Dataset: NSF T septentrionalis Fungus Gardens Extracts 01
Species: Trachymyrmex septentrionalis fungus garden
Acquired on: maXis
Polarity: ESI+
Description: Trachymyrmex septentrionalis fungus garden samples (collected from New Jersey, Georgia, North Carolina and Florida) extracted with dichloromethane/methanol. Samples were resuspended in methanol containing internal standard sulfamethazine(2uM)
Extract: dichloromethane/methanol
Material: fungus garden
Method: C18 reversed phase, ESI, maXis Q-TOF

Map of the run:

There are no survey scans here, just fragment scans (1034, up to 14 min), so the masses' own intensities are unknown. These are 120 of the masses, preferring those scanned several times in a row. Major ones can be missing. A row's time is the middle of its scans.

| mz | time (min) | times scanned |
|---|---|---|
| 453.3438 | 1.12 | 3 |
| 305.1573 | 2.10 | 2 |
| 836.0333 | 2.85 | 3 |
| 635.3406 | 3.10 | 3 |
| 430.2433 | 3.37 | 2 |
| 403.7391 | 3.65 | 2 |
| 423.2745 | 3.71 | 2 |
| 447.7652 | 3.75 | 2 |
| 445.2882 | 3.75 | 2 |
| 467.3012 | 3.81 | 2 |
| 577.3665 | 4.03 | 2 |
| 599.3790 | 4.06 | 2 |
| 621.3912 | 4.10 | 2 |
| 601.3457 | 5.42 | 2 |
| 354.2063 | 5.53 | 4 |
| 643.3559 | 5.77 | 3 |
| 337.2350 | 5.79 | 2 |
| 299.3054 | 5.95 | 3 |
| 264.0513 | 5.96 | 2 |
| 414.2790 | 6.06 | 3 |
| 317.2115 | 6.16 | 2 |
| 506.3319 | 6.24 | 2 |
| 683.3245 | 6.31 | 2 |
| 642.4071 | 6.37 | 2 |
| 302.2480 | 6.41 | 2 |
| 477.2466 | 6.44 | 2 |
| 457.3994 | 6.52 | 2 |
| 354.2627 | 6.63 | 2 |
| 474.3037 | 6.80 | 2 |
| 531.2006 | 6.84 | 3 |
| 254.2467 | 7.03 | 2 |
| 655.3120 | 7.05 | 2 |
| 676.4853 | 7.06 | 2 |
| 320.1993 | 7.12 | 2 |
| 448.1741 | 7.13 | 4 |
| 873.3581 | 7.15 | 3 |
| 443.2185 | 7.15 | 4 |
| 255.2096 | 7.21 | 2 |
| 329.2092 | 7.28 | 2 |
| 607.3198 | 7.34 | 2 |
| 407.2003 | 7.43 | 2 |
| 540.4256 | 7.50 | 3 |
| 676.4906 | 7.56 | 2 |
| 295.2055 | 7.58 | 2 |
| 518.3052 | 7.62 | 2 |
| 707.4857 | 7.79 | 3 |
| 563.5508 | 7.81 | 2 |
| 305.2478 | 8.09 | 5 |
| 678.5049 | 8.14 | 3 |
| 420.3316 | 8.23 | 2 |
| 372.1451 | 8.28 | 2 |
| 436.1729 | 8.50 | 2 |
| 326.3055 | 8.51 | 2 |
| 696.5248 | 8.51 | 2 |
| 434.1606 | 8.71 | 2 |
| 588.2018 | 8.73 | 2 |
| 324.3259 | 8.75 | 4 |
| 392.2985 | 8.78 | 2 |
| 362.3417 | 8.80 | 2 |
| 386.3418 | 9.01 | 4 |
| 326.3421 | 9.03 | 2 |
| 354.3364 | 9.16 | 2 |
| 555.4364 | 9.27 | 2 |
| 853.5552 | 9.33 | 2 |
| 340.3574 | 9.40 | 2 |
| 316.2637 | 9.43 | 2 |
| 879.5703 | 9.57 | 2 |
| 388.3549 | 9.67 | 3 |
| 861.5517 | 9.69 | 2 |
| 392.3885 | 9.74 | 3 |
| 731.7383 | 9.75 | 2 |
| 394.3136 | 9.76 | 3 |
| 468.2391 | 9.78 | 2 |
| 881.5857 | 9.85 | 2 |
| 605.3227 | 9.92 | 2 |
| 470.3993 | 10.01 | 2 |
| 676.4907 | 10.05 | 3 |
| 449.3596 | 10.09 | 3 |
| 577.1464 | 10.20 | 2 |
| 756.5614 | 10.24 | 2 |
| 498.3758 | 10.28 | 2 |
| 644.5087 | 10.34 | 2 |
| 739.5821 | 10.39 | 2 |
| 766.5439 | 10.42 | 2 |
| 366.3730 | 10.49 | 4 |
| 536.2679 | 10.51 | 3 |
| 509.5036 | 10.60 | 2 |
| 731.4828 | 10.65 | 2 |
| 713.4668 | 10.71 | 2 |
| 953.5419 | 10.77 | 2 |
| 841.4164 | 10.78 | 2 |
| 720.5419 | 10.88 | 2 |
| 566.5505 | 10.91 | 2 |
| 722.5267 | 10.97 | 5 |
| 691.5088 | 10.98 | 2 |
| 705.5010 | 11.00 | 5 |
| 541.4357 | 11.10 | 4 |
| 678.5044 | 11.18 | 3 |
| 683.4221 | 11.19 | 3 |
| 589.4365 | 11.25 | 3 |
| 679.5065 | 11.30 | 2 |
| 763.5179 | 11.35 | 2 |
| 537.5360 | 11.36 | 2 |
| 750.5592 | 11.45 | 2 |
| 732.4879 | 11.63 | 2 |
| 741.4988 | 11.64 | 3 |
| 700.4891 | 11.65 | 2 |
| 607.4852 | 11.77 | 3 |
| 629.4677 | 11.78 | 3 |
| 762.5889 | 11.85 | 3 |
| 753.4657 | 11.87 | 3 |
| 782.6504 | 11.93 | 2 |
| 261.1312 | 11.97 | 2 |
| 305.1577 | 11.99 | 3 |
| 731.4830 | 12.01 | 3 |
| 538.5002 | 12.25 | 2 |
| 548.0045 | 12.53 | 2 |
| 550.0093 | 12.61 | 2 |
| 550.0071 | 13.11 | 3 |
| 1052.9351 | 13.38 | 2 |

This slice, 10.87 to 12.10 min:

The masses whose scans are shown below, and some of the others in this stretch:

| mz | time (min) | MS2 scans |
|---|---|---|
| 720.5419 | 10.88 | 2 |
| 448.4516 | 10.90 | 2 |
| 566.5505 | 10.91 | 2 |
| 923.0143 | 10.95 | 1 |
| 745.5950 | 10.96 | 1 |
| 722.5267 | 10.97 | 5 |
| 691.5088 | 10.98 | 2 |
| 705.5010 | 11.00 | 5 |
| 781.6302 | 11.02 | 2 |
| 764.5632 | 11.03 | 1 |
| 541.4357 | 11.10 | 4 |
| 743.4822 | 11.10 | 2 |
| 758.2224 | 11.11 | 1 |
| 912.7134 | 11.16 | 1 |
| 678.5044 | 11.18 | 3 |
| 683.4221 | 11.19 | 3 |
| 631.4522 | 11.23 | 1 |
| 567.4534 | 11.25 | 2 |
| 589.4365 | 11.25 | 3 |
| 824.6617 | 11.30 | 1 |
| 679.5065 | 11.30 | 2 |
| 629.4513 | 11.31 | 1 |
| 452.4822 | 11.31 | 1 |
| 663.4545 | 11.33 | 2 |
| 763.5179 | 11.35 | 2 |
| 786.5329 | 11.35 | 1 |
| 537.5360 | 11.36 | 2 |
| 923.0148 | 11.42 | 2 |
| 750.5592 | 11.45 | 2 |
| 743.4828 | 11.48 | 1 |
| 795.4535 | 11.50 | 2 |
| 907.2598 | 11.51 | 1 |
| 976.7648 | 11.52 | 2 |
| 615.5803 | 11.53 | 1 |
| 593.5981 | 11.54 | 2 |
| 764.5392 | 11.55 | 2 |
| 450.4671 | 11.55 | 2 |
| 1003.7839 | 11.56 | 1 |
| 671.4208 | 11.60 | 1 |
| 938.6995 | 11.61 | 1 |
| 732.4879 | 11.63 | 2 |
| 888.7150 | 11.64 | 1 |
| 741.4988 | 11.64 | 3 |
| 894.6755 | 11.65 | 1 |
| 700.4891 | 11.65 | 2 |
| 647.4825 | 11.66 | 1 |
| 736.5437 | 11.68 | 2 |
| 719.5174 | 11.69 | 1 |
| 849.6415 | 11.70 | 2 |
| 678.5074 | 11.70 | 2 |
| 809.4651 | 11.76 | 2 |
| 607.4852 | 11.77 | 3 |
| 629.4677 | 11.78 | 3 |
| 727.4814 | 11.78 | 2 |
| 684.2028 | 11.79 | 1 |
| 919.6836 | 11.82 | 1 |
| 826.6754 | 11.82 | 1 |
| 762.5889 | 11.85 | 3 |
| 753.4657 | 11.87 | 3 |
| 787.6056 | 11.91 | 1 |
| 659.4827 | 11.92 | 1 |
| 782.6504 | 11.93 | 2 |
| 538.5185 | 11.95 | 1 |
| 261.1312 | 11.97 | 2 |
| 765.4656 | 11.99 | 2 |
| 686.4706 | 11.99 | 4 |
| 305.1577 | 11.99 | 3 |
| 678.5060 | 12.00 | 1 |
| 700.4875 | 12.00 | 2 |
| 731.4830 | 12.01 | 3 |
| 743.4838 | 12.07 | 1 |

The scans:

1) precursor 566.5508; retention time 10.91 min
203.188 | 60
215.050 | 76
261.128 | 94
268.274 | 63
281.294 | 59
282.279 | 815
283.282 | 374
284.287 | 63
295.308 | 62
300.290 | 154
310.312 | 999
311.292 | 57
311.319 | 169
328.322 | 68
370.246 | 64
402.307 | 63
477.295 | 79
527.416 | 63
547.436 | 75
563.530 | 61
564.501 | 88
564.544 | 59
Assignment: Ion C36H72NO3+, likely [M+H]+ of C36H71NO3; structure open. (p = 0.94).
Peak formulas, by exact mass:
- 282.279 C18H36NO+
- 300.290 C18H38NO2+
- 310.312 C20H40NO+
- 328.322 C20H42NO2+
Chance of each structure for C36H71NO3 [M+H]+:
- CCCCCCCCCCCCCCCCCC(=O)NCCOC(=O)CCCCCCCCCCCCCCC (in silico) 8%
- CCCCCCCCCCCCCCCCCC(=O)OCCNC(=O)CCCCCCCCCCCCCCC (in silico) 6%
- N-hexadecanoyl-N-(2-hydroxyethyl)octadecanamide, CCCCCCCCCCCCCCCCCC(=O)N(CCO)C(=O)CCCCCCCCCCCCCCC 5%
- none of these 81%

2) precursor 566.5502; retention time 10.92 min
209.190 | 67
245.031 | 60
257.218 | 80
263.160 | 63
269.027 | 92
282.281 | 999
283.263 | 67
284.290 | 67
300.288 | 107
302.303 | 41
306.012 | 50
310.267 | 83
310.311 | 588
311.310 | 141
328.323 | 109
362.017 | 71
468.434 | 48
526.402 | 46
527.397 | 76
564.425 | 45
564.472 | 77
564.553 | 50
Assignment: The ion is C36H72NO3+. A better scan would help confirm this.

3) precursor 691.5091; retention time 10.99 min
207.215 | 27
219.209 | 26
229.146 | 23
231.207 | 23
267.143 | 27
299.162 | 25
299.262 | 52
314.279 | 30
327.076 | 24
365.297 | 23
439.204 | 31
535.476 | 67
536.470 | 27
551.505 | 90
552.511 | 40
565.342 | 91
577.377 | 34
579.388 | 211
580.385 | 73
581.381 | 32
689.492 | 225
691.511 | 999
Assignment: Ion formula probably C39H72NaO8+. Another ion of the same compound would help confirm this.

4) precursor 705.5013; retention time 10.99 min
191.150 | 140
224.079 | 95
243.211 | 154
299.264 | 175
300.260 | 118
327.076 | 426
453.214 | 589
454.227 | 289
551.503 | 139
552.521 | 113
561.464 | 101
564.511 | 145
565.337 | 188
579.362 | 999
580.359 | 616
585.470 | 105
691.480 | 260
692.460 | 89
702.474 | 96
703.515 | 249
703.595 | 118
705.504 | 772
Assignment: Ion formula probably C45H70O4P+. A better scan would help confirm this.

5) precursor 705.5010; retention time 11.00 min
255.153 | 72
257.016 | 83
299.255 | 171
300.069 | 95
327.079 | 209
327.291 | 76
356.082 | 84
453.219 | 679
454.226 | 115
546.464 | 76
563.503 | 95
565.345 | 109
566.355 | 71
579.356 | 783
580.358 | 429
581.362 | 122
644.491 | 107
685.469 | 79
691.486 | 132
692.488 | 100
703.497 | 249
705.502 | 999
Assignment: Ion formula probably C45H70O4P+. A better scan would help confirm this.

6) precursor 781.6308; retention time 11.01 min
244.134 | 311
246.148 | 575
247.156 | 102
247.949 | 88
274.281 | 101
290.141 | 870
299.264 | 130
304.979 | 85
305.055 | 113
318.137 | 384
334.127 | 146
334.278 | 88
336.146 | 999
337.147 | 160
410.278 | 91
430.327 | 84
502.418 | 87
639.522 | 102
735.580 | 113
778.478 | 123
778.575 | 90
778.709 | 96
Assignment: Ion formula probably C45H85N2O8+. Another ion of the same compound would help confirm this.

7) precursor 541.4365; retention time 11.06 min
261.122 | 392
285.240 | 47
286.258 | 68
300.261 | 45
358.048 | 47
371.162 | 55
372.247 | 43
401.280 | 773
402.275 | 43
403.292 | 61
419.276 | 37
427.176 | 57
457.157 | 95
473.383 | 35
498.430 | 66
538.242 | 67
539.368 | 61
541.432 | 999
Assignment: Ion formula probably C30H63NaO4P+. A better scan would help confirm this. (p = 0.68).
Peak formulas, by exact mass:
- 261.122 C10H23NaO4P+
- 401.280 C20H43NaO4P+
- 541.432 precursor

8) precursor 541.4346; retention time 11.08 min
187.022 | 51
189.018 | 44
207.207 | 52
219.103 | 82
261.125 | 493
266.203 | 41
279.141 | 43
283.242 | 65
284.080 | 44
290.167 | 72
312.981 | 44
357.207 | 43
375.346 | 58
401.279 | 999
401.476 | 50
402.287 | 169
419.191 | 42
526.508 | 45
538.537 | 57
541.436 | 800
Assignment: Ion formula probably C30H63NaO4P+. A better scan would help confirm this. (p = 0.69).
Peak formulas, by exact mass:
- 401.279 C20H43NaO4P+
- 541.436 precursor

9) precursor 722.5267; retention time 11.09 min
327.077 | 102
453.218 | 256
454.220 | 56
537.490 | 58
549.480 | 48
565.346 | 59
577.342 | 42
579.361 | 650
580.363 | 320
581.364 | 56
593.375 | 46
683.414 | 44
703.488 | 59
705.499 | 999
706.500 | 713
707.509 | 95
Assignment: Ion formula probably C45H73NO4P+. Another ion of the same compound would help confirm this. (p = 0.51).
Peak formulas, by exact mass:
- 327.077 C18H16O4P+
- 453.218 C27H34O4P+
- 565.346 C35H50O4P+
- 579.361 C36H52O4P+
- 593.375 C37H54O4P+
- 705.499 C45H70O4P+ (loss of NH3)

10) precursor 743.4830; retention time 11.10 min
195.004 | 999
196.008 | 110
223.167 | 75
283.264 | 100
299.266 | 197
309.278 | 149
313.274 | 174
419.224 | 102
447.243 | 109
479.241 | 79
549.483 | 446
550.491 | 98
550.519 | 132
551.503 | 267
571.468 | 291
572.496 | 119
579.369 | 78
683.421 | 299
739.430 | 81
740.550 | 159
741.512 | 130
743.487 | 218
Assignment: Ion formula probably C38H73NaO10P+.
Peak formulas, by exact mass:
- 223.167 C12H24NaO2+
- 283.264 C18H35O2+
- 309.278 C20H37O2+
- 313.274 C19H37O3+
- 479.241 C22H40O9P+
- 549.483 C33H66NaO4+
- 571.468 C35H64NaO4+
- 743.487 precursor

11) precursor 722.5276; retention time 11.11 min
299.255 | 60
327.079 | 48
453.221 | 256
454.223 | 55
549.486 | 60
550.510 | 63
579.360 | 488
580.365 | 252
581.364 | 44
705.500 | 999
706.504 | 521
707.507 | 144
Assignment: Ion formula probably C45H73NO4P+. Another ion of the same compound would help confirm this. (p = 0.51).
Peak formulas, by exact mass:
- 579.360 C36H52O4P+
- 580.365 C36H53O4P+•
- 705.500 C45H70O4P+ (loss of NH3)

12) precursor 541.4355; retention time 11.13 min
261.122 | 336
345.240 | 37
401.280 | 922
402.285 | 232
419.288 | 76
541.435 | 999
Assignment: Ion formula probably C30H63NaO4P+. A better scan would help confirm this. (p = 0.69).
Peak formulas, by exact mass:
- 261.122 C10H23NaO4P+
- 401.280 C20H43NaO4P+
- 541.435 precursor

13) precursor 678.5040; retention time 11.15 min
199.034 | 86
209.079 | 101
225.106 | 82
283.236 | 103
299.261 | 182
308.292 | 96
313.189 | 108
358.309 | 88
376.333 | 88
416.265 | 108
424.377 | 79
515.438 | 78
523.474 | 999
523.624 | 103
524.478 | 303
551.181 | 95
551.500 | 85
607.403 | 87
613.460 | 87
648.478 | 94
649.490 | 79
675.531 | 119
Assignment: Ion formula probably C36H73NO8P+. (p = 0.57).
Peak formulas, by exact mass:
- 299.261 C21H33N+•
- 313.189 C16H27NO5+•
- 358.309 C24H40NO+
- 424.377 C26H50NO3+
- 523.474 C33H63O4+
- 613.460 C35H66O6P+

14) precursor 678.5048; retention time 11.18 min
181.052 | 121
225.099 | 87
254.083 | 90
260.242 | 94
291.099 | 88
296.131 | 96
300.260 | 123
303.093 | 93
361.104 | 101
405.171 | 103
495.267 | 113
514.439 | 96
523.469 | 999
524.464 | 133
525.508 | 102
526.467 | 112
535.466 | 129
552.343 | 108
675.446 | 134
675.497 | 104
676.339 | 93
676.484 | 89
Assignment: Ion formula probably C36H73NO8P+. (p = 0.81). Likely class: Glycerophospholipids.
Peak formulas, by exact mass:
- 181.052 C12H7NO+•
- 291.099 C12H20O6P+
- 514.439 C30H61NO3P+
- 523.469 C33H63O4+

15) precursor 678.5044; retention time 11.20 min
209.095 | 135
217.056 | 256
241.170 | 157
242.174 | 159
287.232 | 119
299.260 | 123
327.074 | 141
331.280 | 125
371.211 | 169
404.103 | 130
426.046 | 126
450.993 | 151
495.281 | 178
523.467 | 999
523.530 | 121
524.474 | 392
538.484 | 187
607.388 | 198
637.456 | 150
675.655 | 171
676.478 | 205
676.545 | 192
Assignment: Ion formula probably C36H73NO8P+.

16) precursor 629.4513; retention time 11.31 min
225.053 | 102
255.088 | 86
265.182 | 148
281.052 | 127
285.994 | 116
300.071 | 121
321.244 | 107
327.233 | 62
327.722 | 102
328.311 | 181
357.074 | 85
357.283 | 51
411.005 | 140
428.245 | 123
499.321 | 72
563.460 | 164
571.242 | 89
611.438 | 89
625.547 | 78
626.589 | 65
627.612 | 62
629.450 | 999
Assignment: Ion formula probably C40H62NaO4+. Another ion of the same compound would help confirm this.

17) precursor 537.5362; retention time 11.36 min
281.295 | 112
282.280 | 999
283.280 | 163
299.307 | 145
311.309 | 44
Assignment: Ion C34H69N2O2+, likely [M+H]+ of C34H68N2O2; structure open. A better scan would help confirm this. (p = 0.91).
Peak formulas, by exact mass:
- 281.295 C18H37N2+
- 282.280 C18H36NO+
Chance of each structure for C34H68N2O2 [M+H]+:
- N-[2-(hexadecanoylamino)ethyl]hexadecanamide, CCCCCCCCCCCCCCCC(=O)NCCNC(=O)CCCCCCCCCCCCCCC 45%
- none of these 55%

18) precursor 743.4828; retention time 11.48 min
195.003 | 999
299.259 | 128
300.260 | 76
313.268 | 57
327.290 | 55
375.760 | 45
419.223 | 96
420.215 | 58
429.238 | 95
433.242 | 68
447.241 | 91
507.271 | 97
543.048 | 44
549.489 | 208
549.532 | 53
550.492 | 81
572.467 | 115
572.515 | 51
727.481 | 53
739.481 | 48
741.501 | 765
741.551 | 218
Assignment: Ion formula probably C38H73NaO10P+.
Peak formulas, by exact mass:
- 195.003 C3H9NaO6P+
- 299.259 C18H35O3+
- 327.290 C20H39O3+
- 549.489 C35H65O4+

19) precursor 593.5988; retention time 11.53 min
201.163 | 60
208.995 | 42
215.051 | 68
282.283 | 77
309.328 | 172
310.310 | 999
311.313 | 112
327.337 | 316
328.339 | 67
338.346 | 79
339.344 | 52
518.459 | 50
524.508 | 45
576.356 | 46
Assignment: Ion C38H77N2O2+, likely [M+H]+ of C38H76N2O2; structure open. A better scan would help confirm this. (p = 0.80).
Peak formulas, by exact mass:
- 201.163 C15H21+
- 310.310 C20H40NO+
- 327.337 C20H43N2O+
Chance of each structure for C38H76N2O2 [M+H]+:
- CCCCCCCCCCCCCCCCCC(=O)NCCNC(=O)CCCCCCCCCCCCCCCCC 35%
- CC(C)CCCCCCCCCCCCCCC(=O)NCCNC(=O)CCCCCCCCCCCCCCC(C)C 4%
- none of these 61%

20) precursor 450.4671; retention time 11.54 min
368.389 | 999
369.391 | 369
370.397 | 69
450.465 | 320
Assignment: Ion C30H60NO+, likely [M+H]+ of C30H59NO; structure open. (p = 0.71).
Peak formulas, by exact mass:
- 368.389 C24H50NO+ (loss of C6H10)
- 450.465 precursor

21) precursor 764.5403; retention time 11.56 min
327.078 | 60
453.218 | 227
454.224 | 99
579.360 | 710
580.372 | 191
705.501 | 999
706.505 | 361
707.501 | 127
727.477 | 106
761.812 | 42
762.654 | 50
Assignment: Ion formula probably C40H79NO10P+. Another ion of the same compound would help confirm this.

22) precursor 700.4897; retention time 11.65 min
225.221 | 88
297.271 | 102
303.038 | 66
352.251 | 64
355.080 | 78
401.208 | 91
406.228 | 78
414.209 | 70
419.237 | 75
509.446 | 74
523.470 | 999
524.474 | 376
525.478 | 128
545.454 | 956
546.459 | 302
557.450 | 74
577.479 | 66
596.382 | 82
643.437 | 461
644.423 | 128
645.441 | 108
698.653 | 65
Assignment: Ion formula probably C36H72NNaO8P+. (p = 0.75). Likely class: Glycerophospholipids.
Peak formulas, by exact mass:
- 225.221 C15H29O+
- 577.479 C34H66NaO5+
- 644.423 C32H64NNaO8P+ (loss of C4H8)

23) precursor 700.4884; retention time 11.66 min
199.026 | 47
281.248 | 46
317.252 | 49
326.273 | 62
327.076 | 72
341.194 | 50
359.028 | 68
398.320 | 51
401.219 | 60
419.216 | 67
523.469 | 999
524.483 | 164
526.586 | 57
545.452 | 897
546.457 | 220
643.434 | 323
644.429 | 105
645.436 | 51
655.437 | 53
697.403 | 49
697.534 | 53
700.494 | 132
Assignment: Ion formula probably C36H72NNaO8P+. (p = 0.78). Likely class: Glycerophospholipids.
Peak formulas, by exact mass:
- 281.248 C18H33O2+
- 419.216 C18H37NaO7P+
- 545.452 C33H62NaO4+
- 700.494 precursor

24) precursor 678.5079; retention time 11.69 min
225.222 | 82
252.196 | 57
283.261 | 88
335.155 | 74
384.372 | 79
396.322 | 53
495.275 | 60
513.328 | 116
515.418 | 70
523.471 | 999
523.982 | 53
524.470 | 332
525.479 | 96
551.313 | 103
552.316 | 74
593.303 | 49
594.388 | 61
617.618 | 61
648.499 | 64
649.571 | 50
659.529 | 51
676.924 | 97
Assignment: Ion formula probably C36H73NO8P+. (p = 0.79). Likely class: Glycerophospholipids.
Peak formulas, by exact mass:
- 225.222 C15H29O+
- 252.196 C15H26NO2+
- 396.322 C20H47NO4P+
- 523.471 C33H63O4+

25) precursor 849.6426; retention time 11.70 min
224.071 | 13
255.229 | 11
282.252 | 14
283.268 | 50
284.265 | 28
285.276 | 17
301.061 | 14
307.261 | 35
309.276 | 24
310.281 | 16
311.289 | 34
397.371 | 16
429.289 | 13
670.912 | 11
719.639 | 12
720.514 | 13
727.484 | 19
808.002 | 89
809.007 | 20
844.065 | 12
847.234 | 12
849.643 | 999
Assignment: Ion formula probably C48H90NaO10+. Another ion of the same compound would help confirm this.

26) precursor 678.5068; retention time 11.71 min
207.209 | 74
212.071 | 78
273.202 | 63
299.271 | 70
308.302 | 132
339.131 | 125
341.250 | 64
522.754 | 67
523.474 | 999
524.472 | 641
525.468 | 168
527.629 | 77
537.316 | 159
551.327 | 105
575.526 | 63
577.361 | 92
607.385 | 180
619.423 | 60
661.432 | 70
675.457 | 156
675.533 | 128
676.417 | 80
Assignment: Ion formula probably C36H73NO8P+.

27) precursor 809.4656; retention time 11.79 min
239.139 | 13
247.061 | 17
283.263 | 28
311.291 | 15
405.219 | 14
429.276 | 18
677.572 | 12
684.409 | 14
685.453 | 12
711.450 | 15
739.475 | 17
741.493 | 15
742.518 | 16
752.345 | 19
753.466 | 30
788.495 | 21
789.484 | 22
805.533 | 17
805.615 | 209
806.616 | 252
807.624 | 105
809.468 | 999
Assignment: Ion formula probably C41H70NaO14+. A better scan would help confirm this.

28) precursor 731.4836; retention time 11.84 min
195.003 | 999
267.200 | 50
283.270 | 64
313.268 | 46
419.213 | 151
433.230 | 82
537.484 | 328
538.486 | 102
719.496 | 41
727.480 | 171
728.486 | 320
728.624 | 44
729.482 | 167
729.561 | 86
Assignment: Ion formula probably C37H73NaO10P+.
Peak formulas, by exact mass:
- 195.003 C3H9NaO6P+
- 433.230 C19H39NaO7P+
- 537.484 C32H66NaO4+

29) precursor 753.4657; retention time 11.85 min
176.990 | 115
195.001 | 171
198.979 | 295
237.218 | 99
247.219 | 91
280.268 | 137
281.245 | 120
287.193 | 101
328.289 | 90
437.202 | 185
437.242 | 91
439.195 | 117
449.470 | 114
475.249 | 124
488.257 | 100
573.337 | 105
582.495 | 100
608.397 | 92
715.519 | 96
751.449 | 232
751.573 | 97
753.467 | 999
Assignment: Ion formula probably C39H71NaO10P+.

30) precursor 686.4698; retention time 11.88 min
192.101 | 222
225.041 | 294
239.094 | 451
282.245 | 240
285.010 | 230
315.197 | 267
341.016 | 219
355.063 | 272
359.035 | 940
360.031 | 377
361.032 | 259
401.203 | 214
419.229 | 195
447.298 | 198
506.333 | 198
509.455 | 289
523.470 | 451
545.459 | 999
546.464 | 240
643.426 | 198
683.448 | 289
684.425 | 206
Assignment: Ion formula probably C35H70NNaO8P+. A better scan would help confirm this.

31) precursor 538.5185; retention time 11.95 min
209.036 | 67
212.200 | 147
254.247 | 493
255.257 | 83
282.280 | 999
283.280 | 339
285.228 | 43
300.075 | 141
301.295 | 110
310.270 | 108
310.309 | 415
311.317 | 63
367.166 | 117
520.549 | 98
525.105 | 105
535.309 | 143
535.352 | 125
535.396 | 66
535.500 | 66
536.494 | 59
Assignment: The ion is C34H68NO3+. (p = 0.98). Likely class: Fatty Acyls.
Peak formulas, by exact mass:
- 212.200 C13H26NO+
- 254.247 C16H32NO+
- 282.280 C18H36NO+
- 310.309 C20H40NO+

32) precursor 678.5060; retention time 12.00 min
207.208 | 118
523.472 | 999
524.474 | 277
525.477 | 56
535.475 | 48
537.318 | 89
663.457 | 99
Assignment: The ion is C36H73NO8P+. (p = 0.97). Likely class: Glycerophospholipids.
Peak formulas, by exact mass:
- 523.472 C33H63O4+

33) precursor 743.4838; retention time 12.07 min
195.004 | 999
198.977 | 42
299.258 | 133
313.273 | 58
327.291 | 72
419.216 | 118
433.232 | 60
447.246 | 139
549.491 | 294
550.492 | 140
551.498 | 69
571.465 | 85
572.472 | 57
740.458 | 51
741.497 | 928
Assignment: Ion formula probably C38H73NaO10P+.
Peak formulas, by exact mass:
- 195.004 C3H9NaO6P+
- 198.977 C5H5NaO5P+
- 299.258 C18H35O3+
- 313.273 C19H37O3+
- 327.291 C20H39O3+
- 419.216 C18H37NaO7P+
- 433.232 C19H39NaO7P+
- 447.246 C20H41NaO7P+

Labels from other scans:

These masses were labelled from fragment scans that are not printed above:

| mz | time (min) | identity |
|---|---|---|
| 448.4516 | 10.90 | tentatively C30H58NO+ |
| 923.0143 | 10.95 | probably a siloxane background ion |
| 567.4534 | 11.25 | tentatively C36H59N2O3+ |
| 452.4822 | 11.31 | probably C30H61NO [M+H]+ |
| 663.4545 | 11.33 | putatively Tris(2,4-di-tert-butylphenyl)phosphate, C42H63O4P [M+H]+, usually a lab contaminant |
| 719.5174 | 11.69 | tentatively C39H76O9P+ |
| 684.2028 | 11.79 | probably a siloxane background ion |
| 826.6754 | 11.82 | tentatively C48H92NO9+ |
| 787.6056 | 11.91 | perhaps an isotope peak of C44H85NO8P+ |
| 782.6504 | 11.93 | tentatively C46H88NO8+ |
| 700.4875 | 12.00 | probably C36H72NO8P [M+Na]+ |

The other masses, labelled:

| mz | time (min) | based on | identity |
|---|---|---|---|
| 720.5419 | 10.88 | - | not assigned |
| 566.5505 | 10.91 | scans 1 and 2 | probably C36H71NO3 [M+H]+ |
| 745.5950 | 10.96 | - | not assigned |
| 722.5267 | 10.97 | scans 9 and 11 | tentatively C45H73NO4P+ |
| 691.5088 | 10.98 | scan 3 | tentatively C39H72NaO8+ |
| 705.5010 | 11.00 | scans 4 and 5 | tentatively C45H70O4P+ |
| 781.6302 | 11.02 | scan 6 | tentatively C45H85N2O8+ |
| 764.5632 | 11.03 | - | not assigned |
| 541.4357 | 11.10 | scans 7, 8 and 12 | tentatively C30H63NaO4P+ |
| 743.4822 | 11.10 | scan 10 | tentatively C38H73NaO10P+ |
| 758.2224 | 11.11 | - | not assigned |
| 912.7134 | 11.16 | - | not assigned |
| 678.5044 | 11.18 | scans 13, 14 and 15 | tentatively C36H73NO8P+ |
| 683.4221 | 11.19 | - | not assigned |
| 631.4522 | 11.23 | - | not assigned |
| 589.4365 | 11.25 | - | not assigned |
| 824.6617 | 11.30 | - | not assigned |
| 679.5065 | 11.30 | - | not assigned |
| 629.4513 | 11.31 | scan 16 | tentatively C40H62NaO4+ |
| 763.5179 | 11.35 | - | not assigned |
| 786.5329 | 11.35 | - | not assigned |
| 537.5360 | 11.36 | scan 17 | probably C34H68N2O2 [M+H]+ |
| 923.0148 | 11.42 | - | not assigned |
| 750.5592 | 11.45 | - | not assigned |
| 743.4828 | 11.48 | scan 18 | tentatively C38H73NaO10P+ |
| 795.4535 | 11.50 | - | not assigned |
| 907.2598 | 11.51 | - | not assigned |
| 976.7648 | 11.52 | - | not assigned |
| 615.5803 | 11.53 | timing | probably [M+Na]+ of the molecule that gives 593.5981 (C38H76N2O2) |
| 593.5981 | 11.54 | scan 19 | probably C38H76N2O2 [M+H]+ |
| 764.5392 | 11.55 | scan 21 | tentatively C40H79NO10P+ |
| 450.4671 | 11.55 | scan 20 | probably C30H59NO [M+H]+ |
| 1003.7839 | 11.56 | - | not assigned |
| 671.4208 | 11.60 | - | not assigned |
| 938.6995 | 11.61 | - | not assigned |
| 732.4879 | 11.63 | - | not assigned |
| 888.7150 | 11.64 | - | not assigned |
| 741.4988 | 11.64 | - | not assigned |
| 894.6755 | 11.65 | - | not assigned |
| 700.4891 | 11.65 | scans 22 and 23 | tentatively C36H72NNaO8P+ |
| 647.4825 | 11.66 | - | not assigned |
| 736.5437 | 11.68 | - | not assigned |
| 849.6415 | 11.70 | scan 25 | tentatively C48H90NaO10+ |
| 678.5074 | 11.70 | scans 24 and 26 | tentatively C36H73NO8P+ |
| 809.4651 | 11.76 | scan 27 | tentatively C41H70NaO14+ |
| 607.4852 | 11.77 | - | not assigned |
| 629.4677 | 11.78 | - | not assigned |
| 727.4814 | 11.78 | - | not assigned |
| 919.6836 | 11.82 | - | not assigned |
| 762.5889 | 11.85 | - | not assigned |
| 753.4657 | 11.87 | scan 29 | tentatively C39H71NaO10P+ |
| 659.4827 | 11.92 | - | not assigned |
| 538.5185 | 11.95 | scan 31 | C34H68NO3+ |
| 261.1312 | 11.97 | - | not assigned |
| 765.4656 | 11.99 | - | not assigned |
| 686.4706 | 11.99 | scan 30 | tentatively C35H70NNaO8P+ |
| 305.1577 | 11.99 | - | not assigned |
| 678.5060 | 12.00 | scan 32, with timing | probably [M+H]+ of the molecule that gives 700.4875 (C36H72NO8P) |
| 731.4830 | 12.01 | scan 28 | tentatively C37H73NaO10P+ |
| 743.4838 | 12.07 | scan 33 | tentatively C38H73NaO10P+ |

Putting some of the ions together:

- At 11.54 min, 2 masses probably come from one molecule, C38H76N2O2: 593.5981 [M+H]+ and 615.5803 [M+Na]+.
- At 12.00 min, 2 masses probably come from one molecule, C36H72NO8P: 700.4875 [M+Na]+ and 678.5060 [M+H]+.